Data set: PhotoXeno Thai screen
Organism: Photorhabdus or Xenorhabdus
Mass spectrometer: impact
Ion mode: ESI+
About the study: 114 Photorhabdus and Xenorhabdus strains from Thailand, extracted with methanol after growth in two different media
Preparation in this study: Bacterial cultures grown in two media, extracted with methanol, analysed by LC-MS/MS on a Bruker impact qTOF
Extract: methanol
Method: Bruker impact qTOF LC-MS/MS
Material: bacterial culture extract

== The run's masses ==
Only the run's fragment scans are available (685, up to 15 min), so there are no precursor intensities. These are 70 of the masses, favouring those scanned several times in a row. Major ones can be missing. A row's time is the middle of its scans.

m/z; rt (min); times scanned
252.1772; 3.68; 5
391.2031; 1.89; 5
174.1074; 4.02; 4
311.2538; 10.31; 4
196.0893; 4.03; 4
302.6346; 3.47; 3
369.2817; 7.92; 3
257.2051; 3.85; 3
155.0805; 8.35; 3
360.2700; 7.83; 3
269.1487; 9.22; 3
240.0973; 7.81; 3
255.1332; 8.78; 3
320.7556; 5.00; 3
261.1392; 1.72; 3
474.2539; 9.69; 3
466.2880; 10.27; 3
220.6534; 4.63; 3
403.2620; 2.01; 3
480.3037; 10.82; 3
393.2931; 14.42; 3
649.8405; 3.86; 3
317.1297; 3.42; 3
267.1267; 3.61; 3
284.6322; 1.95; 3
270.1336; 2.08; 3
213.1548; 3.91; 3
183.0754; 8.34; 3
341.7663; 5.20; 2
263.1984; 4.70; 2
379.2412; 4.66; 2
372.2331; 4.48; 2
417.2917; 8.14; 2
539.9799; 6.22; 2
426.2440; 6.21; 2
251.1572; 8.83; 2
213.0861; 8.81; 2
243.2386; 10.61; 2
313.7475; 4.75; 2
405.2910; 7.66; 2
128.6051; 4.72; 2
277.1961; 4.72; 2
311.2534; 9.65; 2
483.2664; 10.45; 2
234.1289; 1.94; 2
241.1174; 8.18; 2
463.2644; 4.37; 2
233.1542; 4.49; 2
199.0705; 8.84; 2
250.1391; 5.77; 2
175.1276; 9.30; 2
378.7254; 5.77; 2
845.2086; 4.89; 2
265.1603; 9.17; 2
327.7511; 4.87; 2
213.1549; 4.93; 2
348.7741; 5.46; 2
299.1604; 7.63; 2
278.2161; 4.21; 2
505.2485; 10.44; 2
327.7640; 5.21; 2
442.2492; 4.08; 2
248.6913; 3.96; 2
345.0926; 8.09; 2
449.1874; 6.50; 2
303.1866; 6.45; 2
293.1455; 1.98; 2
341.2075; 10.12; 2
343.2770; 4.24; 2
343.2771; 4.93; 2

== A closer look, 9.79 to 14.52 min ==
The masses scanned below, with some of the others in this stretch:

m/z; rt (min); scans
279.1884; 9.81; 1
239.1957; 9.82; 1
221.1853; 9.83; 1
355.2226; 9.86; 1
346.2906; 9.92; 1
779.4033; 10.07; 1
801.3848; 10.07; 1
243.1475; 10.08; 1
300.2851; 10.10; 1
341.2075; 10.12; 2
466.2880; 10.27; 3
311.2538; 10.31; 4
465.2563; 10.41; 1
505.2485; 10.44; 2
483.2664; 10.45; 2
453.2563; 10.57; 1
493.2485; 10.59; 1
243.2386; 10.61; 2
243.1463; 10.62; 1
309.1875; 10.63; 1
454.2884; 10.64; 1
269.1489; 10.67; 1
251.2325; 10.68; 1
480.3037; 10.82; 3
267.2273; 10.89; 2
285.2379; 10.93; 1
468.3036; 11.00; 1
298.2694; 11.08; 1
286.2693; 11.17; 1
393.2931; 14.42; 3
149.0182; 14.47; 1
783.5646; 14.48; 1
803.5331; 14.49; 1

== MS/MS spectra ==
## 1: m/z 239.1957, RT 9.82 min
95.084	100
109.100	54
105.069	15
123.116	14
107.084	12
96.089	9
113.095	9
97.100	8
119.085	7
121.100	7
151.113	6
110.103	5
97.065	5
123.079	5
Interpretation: Formula: undetermined. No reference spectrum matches.

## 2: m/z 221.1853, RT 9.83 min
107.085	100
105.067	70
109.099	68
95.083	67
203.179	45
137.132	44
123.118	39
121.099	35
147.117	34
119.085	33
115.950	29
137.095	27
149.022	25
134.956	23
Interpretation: Formula candidates: C10H25N2O3+ 0.10. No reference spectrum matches.

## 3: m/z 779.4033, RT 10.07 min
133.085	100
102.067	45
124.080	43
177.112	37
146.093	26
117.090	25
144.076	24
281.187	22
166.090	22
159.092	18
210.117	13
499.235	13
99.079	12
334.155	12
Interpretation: Tentative composition C44H55N6O7+. A better scan would help confirm this. Estimated probability 0.65.

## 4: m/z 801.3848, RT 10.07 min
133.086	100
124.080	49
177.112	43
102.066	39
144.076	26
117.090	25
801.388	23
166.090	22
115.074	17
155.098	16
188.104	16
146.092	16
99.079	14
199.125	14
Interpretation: Tentative composition C44H54N6NaO7+. Another ion of the same compound would help confirm this. Estimated probability 0.58.

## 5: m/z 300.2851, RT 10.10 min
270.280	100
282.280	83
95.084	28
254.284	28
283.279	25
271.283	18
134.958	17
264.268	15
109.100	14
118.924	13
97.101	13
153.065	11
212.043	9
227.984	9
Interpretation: Fragment formulas: 282.280 C18H36NO+, 270.280 C17H36NO+, 264.268 C18H34N+, 254.284 C17H36N+, 109.100 C8H13+, 95.084 C7H11+. Tentative composition C18H38NO2+. Estimated probability 0.86.

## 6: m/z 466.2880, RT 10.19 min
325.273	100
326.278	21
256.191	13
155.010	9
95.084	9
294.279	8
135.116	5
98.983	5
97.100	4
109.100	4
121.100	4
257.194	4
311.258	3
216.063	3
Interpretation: Fragments: 325.273 C20H37O3+, 256.191 C14H26NO3+, 155.010 C3H8O5P+. [M+H]+ of LPE 17:1, C22H44NO7P (rule-based lipid annotation). Double-bond position and branching are not determined.

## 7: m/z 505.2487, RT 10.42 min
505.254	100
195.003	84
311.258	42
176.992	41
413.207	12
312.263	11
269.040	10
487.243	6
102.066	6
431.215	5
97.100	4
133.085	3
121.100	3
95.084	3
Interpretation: Assigned ions: 487.243 C22H41NaO8P+, 311.258 C19H35O3+, 133.085 C6H13O3+, 121.100 C9H13+, 97.100 C7H13+. Lipid LPG 16:1 (C22H43O9P, [M+Na]+); chains and positions are not fixed. Estimated probability 0.96.

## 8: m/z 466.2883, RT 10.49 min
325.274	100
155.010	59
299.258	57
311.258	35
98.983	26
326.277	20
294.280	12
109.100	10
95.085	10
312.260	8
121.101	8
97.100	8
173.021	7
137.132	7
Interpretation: Peaks explained: 325.274 C20H37O3+, 299.258 C18H35O3+, 155.010 C3H8O5P+. LPE 17:1, C22H44NO7P, [M+H]+; lysophosphatidylethanolamine by its class-specific fragments.

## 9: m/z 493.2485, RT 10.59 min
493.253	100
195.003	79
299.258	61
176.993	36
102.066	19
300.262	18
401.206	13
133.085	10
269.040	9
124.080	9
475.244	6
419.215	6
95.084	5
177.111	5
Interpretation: Fragments: 475.244 C21H41NaO8P+, 299.258 C18H35O3+, 177.111 C8H17O4+, 133.085 C6H13O3+. Likely the lipid LPG 15:0 (C21H43O9P, [M+Na]+). Estimated probability 0.89.

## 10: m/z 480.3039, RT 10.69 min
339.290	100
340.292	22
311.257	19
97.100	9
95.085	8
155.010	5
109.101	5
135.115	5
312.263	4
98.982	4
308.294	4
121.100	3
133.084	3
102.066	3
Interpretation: Assigned product ions: 339.290 C21H39O3+, 311.257 C19H35O3+, 155.010 C3H8O5P+, 109.101 C8H13+, 97.100 C7H13+, 95.085 C7H11+. Fragments are those of a lysophosphatidylethanolamine. Mass fits LPE 18:1, C23H46NO7P, as [M+H]+. Double-bond position and branching are not determined.

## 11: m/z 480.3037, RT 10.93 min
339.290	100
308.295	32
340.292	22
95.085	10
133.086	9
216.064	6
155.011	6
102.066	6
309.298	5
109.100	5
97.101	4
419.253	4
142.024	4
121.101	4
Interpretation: Peaks explained: 339.290 C21H39O3+, 308.295 C20H38NO+, 133.086 C6H13O3+, 95.085 C7H11+. Fragments are those of a lysophosphatidylethanolamine. Mass fits LPE 18:1, C23H46NO7P, as [M+H]+. The chain is known only by its carbons and double bonds.

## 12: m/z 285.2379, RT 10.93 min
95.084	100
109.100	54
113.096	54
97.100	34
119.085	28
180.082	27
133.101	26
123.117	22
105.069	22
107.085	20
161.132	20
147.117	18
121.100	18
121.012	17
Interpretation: By mass alone: 123.117 C9H15+, 97.100 C7H13+. Formula candidates: C17H33O3+ 0.15. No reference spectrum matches.

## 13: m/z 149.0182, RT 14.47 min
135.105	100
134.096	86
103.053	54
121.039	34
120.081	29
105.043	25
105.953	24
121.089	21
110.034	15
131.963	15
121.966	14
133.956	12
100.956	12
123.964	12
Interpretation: Formula: undetermined. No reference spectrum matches.

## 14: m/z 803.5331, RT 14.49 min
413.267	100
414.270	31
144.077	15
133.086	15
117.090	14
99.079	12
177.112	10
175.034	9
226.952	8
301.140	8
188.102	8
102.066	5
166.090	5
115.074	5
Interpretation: Peaks explained: 175.034 C8H8NaO3+, 117.090 C6H13O2+, 115.074 C6H11O2+, 99.079 C6H11O+. Tentative composition C48H76NaO8+. Estimated probability 0.55.

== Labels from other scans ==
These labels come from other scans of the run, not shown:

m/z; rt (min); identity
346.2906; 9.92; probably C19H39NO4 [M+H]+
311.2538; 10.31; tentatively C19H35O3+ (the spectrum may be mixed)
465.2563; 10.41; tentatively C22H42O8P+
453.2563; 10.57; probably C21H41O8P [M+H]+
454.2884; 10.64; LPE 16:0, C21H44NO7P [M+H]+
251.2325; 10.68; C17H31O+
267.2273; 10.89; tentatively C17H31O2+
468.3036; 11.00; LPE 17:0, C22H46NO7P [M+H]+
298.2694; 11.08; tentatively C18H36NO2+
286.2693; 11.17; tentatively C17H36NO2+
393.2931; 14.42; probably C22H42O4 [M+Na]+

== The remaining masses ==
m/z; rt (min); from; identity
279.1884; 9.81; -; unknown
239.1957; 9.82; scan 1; unknown
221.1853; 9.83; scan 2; unknown
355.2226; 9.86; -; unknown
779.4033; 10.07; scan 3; tentatively C44H55N6O7+
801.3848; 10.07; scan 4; tentatively C44H54N6NaO7+
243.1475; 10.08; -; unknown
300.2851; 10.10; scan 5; tentatively C18H38NO2+
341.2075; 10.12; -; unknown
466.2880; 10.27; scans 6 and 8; LPE 17:1, C22H44NO7P [M+H]+
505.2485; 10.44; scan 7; LPG 16:1, C22H43O9P [M+Na]+
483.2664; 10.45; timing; probably [M+H]+ of the molecule that gives 505.2485 (LPG 16:1)
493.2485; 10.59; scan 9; likely LPG 15:0, C21H43O9P [M+Na]+
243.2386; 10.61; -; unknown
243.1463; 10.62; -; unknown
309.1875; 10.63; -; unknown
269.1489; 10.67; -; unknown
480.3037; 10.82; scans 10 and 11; LPE 18:1, C23H46NO7P [M+H]+
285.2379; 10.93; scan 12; unknown
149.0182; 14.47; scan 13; unknown
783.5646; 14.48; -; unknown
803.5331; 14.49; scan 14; tentatively C48H76NaO8+

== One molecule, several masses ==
- At 10.44 min, 2 masses probably come from one molecule, LPG 16:1 (C22H43O9P): 505.2485 [M+Na]+ and 483.2664 [M+H]+.